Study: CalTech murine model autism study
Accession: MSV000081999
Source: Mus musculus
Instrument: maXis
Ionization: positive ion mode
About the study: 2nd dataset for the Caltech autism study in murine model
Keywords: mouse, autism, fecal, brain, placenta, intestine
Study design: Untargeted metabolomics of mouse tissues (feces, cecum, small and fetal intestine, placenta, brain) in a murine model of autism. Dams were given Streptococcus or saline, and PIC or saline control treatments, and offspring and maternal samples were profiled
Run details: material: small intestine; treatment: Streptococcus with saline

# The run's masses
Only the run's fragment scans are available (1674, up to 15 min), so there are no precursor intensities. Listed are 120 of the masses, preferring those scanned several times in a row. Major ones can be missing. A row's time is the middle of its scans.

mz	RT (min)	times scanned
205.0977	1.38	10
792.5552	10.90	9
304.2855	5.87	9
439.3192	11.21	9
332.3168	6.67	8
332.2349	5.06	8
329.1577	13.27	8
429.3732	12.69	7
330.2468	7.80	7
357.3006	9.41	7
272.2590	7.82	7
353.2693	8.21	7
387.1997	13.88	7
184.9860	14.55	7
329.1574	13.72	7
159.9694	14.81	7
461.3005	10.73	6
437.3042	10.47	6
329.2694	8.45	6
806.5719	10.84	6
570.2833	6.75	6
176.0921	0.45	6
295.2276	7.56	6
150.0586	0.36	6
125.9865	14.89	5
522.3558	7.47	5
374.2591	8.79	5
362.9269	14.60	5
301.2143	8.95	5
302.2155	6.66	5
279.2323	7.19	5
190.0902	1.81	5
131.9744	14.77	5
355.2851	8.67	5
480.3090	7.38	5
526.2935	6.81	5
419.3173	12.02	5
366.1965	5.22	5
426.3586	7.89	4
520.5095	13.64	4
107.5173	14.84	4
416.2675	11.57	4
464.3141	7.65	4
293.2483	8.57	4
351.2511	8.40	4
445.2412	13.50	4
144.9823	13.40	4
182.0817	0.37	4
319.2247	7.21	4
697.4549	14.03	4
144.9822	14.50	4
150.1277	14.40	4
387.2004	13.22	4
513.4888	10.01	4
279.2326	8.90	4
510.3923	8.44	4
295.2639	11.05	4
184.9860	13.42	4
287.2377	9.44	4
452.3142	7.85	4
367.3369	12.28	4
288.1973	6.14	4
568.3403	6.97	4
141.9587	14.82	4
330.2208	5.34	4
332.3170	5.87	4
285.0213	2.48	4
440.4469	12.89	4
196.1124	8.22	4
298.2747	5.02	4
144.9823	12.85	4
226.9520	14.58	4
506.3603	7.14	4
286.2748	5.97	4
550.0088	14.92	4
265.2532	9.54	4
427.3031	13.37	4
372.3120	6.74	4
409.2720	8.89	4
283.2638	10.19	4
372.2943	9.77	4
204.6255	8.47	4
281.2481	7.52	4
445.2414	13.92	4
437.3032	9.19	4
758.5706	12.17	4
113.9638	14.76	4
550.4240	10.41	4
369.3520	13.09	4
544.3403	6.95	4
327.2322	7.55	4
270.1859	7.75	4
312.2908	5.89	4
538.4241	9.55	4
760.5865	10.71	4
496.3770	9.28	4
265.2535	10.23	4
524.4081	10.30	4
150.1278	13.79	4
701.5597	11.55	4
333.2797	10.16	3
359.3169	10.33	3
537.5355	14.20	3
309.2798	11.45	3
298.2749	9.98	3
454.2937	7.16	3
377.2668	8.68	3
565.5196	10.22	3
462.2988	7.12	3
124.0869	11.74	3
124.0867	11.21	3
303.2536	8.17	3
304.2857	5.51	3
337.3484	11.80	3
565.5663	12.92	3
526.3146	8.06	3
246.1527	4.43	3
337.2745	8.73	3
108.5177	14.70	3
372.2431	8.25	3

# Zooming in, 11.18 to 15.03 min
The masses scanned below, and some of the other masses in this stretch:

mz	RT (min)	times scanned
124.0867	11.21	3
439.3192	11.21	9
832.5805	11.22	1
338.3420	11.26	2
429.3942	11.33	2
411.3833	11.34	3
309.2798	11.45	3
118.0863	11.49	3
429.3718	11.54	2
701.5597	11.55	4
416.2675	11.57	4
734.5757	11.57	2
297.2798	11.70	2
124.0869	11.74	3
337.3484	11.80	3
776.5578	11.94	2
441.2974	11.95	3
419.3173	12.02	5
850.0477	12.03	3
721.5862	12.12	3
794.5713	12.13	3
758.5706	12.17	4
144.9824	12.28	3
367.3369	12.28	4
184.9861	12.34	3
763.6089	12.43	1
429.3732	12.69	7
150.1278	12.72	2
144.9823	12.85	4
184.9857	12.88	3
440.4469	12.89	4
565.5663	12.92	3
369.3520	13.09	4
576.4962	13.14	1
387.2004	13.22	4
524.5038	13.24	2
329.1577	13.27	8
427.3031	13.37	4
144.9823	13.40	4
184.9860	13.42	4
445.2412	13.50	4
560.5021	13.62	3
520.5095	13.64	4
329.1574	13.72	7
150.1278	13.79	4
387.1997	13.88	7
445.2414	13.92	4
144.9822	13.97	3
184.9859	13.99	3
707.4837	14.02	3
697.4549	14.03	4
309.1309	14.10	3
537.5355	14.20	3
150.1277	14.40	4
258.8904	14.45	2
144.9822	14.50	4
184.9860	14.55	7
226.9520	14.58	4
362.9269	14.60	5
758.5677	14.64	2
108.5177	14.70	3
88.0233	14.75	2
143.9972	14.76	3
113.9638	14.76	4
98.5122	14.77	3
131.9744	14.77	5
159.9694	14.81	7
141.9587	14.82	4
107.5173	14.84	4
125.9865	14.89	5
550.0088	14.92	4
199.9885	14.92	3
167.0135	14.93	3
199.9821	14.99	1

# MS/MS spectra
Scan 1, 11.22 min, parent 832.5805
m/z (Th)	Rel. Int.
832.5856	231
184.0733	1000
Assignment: Ion formula probably C46H84NNaO8P+. Another ion of the same compound would help confirm this.

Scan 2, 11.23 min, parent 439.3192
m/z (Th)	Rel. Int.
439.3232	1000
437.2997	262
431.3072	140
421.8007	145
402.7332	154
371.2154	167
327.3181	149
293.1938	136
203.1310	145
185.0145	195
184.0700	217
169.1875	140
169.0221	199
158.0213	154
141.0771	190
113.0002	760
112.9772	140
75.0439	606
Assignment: Low-mass fragments fit 141.0771 C5H9N4O+, 75.0439 C3H7O2+. No confident formula. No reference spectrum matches.

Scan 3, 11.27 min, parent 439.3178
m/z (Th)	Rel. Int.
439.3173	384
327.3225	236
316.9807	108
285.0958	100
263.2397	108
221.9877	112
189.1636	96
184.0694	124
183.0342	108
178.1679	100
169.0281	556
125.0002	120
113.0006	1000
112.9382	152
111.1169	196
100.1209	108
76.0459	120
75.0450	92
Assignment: Ion formula probably C22H48O6P+. A better scan would help confirm this.

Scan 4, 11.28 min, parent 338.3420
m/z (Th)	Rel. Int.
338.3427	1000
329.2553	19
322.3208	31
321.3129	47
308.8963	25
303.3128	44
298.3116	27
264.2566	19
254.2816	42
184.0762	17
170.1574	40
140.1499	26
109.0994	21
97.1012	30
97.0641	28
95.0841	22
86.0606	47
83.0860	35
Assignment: Low-mass fragments fit 97.1012 C7H13+, 86.0606 C4H8NO+, 83.0860 C6H11+. No confident formula. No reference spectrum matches.

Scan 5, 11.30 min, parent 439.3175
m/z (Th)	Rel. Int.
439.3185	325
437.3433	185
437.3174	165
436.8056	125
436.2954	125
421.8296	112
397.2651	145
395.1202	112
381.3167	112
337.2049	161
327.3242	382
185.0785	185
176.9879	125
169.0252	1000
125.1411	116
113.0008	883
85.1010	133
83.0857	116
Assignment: Ion formula probably C22H48O6P+. A better scan would help confirm this.

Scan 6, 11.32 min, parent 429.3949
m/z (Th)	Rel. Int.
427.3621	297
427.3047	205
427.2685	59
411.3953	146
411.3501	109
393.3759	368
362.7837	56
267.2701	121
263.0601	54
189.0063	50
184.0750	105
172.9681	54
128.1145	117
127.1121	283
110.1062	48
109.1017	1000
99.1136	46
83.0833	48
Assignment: Ion formula probably C26H53O4+.

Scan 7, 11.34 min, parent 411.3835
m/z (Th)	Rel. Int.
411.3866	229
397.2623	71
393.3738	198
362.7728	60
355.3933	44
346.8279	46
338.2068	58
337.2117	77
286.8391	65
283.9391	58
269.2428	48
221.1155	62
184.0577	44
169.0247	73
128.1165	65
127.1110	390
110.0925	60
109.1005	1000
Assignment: C26H51O3+; most likely C26H50O3 as [M+H]+. No structure assigned.
Fragment ions: 109.1005 C8H13+; 127.1110 C8H15O+; 355.3933 C24H51O+ (loss of C2O2); 393.3738 C26H49O2+ (loss of H2O); 411.3866 C26H51O3+ precursor

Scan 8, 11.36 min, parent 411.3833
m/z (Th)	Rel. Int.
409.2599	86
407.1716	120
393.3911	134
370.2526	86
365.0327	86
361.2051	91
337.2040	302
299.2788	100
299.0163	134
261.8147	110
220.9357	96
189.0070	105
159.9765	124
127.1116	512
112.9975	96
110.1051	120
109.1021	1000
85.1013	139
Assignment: Composition C26H51O3+; not identified further. A better scan would help confirm this.
Fragment ions: 85.1013 C6H13+; 109.1021 C8H13+; 127.1116 C8H15O+

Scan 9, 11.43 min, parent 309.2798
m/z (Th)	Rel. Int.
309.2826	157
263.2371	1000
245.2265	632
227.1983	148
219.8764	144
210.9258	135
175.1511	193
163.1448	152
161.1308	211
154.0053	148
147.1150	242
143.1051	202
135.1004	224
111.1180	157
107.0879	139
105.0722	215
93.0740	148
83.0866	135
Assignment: Likely the lipid FA 18:2 ethyl ester (C20H36O2, [M+H]+). Much of the strong signal is not assigned to this ion.

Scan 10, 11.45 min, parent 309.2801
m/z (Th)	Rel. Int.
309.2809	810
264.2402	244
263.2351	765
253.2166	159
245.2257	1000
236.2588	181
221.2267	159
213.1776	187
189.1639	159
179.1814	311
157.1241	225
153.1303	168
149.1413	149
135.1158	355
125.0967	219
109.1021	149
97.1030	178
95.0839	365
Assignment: Precursor loses C4H8 to 253.2166. Low-mass fragments fit 125.0967 C8H13O+. No confident formula. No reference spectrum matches.

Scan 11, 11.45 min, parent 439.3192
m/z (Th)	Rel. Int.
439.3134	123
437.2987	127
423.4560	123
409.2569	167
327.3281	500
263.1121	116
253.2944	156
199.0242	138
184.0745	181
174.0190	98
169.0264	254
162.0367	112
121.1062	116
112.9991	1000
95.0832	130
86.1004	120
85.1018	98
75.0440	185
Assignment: Ion formula probably C22H48O6P+.

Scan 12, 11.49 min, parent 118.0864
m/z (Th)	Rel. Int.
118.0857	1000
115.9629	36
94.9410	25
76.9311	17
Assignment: Ion formula probably C5H12NO2+.

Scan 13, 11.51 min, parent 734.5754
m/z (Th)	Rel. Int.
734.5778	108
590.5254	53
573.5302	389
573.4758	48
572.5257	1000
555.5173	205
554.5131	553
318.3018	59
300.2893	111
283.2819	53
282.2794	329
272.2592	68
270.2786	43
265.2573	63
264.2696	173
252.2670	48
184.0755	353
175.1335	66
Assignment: C40H80NO10+ fits the precursor's mass; [M+H]+ of C40H79NO10. Structure not assigned.
Fragment ions: 175.1335 C9H19O3+; 184.0755 C12H10NO+; 264.2696 C18H34N+; 270.2786 C17H36NO+; 272.2592 C16H34NO2+; 282.2794 C18H36NO+; 300.2893 C18H38NO2+; 554.5131 C34H68NO4+; 572.5257 C34H70NO5+; 734.5778 C40H80NO10+ precursor

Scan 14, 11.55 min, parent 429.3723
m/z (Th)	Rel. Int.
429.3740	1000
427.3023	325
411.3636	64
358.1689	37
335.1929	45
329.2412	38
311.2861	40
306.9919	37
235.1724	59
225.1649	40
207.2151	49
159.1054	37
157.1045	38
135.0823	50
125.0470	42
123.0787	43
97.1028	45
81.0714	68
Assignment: Ion formula probably C29H49O2+. A better scan would help confirm this.

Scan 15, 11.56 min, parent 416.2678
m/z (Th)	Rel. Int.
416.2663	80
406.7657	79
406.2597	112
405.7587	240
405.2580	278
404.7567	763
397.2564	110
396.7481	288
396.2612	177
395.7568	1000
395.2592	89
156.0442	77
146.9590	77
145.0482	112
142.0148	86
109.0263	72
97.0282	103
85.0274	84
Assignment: Precursor loses HF to 396.2612. Low-mass fragments fit 97.0282 C5H5O2+. No confident formula. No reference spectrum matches.

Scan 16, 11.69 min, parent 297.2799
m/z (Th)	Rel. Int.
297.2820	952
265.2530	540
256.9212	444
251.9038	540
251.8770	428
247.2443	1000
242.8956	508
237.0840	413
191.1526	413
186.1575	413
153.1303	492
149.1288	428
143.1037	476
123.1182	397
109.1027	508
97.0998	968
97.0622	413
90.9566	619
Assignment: Precursor loses CH4O to 265.2530. No confident formula. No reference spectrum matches.

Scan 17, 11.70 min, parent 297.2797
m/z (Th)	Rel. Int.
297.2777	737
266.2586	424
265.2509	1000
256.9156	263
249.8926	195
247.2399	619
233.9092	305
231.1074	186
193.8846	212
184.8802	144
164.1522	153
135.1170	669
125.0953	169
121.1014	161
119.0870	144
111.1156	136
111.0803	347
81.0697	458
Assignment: Ion formula probably C19H37O2+.

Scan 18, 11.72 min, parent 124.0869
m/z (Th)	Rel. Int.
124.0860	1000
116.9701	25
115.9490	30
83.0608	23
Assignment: Ion formula probably C6H10N3+.

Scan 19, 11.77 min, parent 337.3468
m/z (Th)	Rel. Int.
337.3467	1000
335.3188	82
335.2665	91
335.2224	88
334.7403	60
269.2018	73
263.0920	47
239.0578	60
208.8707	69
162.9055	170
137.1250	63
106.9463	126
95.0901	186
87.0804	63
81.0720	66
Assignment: Ion formula probably C23H45O+. A better scan would help confirm this.

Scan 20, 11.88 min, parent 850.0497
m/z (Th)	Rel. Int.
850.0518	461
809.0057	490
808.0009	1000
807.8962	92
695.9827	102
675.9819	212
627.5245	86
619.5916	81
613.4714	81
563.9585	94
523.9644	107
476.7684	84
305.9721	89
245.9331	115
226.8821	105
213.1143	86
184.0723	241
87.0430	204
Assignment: Precursor loses C3H6 to 808.0009. No confident formula. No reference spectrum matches.

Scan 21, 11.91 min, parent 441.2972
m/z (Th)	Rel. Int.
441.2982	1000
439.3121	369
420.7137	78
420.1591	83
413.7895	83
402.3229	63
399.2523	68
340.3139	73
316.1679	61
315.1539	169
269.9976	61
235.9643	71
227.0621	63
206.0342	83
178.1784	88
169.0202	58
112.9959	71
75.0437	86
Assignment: Ion formula probably C26H42NaO4+. Another ion of the same compound would help confirm this.

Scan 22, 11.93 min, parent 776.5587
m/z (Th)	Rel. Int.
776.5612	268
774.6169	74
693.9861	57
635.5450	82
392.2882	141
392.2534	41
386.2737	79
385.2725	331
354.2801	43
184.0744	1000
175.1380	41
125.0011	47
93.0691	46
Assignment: Composition C45H79NO7P+; not identified further. A better scan would help confirm this.

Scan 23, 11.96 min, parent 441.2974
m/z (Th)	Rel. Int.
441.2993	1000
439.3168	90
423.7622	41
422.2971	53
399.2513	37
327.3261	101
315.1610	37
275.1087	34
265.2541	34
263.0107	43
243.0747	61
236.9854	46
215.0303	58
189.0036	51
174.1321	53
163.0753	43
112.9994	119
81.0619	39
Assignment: Ion formula probably C26H42NaO4+. Another ion of the same compound would help confirm this.

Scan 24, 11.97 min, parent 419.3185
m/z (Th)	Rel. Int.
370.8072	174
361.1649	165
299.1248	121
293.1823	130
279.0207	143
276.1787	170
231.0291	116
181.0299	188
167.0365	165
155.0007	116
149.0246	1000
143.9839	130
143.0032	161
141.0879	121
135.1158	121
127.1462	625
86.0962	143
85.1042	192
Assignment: Low-mass fragments fit 86.0962 C5H12N+. No confident formula. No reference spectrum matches.

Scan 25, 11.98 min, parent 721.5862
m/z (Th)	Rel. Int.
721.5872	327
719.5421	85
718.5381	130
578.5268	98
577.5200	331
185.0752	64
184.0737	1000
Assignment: C39H82N2O7P+; most likely C39H81N2O7P as [M+H]+. No structure assigned. A better scan would help confirm this.
Fragment ions: 184.0737 C5H15NO4P+; 578.5268 C33H73NO4P+; 721.5872 C39H82N2O7P+ precursor

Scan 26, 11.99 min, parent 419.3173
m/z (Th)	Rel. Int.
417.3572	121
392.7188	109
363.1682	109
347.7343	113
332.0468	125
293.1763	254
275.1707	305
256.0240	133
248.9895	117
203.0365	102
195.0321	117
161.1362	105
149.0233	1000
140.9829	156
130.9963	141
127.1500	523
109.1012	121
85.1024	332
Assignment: Ion formula probably C26H43O4+. Much of the strong signal is not assigned to this ion.

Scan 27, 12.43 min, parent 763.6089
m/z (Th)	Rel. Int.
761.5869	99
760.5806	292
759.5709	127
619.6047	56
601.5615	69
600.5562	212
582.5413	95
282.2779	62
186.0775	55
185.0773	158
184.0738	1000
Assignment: A weak lead: PC 34:0, C42H84NO8P, [M+H]+. The selected precursor is its M+1 isotope peak.

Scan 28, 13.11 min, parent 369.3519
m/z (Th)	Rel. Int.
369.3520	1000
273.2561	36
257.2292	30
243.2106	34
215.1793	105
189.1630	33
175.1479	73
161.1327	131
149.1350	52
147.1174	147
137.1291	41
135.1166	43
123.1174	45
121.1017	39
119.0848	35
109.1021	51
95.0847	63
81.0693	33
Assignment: Composition C27H45+; not identified further. Likely class: Steroids and steroid derivatives.
Fragment ions: 81.0693 C6H9+; 95.0847 C7H11+; 109.1021 C8H13+; 119.0848 C9H11+; 121.1017 C9H13+; 123.1174 C9H15+; 135.1166 C10H15+; 147.1174 C11H15+; 161.1327 C12H17+; 175.1479 C13H19+; 189.1630 C14H21+; 215.1793 C16H23+; 243.2106 C18H27+; 369.3520 C27H45+ precursor

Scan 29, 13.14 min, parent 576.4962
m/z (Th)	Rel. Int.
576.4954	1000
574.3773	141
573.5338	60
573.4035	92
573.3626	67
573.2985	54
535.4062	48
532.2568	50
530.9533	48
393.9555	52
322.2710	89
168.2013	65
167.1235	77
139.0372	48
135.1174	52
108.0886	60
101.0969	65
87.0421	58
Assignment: Composition C34H67NNaO4+; not identified further. Another ion of the same compound would help confirm this.

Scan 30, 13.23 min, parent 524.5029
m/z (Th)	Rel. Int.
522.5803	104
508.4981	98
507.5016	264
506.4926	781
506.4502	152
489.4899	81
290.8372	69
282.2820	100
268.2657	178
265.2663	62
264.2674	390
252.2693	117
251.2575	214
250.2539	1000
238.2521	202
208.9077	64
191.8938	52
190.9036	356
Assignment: C33H66NO3+; most likely C33H65NO3 as [M+H]+. No structure assigned. Likely class: Sphingolipids.
Fragment ions: 238.2521 C16H32N+; 250.2539 C17H32N+; 252.2693 C17H34N+; 506.4926 C33H64NO2+ (loss of H2O)

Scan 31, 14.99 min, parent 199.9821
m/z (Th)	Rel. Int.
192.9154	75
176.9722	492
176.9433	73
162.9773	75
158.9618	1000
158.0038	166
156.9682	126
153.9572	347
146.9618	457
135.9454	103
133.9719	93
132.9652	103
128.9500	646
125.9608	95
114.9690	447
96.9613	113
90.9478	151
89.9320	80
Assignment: Likely inorganic or metal-containing ion.

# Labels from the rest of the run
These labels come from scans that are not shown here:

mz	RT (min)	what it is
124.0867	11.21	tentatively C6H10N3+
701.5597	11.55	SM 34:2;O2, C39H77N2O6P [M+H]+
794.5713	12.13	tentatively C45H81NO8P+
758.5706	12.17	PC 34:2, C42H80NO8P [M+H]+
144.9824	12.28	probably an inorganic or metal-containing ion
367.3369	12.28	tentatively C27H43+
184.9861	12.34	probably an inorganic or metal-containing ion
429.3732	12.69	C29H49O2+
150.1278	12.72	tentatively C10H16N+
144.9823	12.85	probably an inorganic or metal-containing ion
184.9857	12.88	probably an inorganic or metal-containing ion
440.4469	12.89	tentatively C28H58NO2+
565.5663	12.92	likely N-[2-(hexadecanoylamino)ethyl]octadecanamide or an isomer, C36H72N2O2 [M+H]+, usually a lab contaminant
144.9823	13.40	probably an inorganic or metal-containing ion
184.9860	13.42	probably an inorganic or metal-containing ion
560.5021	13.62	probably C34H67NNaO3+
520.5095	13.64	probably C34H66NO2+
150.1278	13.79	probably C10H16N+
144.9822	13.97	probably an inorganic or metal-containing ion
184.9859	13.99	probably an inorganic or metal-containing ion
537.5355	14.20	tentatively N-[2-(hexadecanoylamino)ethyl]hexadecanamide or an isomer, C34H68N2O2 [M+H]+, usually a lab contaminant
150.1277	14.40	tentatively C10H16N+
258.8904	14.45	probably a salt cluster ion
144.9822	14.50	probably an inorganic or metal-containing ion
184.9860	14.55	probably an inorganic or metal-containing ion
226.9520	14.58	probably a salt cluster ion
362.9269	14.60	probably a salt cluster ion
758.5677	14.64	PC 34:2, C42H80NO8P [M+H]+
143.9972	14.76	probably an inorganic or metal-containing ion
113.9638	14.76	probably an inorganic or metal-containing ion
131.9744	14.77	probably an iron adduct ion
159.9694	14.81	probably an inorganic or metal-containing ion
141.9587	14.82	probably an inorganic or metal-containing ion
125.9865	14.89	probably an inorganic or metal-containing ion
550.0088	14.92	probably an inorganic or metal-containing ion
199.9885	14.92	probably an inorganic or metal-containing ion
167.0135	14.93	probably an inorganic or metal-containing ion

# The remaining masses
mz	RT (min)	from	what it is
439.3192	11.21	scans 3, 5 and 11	tentatively C22H48O6P+
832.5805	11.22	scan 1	tentatively C46H84NNaO8P+
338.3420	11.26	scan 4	unknown
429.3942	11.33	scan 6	tentatively C26H53O4+
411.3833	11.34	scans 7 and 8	probably C26H50O3 [M+H]+
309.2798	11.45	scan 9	likely FA 18:2 ethyl ester, C20H36O2 [M+H]+ (the spectrum may be mixed)
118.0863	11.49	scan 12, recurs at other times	tentatively C5H12NO2+ (perhaps background, or a peak's tail)
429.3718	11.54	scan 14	tentatively C29H49O2+
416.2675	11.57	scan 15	unknown
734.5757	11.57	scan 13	probably C40H79NO10 [M+H]+
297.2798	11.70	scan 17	tentatively C19H37O2+
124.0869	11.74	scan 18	tentatively C6H10N3+
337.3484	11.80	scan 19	tentatively C23H45O+
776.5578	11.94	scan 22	probably C45H79NO7P+
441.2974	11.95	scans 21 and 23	tentatively C26H42NaO4+
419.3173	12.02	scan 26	tentatively C26H43O4+ (the spectrum may be mixed)
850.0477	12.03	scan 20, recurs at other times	unknown (perhaps background, or a peak's tail)
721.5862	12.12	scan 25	probably C39H81N2O7P [M+H]+
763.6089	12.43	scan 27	perhaps an isotope peak of C42H85NO8P+
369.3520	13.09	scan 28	C27H45+
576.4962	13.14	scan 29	probably C34H67NNaO4+
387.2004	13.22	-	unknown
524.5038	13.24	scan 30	probably C33H65NO3 [M+H]+
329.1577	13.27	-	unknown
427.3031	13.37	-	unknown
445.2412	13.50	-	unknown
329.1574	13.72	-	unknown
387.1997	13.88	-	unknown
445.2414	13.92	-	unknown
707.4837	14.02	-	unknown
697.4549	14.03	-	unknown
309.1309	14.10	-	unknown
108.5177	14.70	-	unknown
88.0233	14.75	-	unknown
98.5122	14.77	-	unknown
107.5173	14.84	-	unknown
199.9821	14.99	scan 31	probably an inorganic or metal-containing ion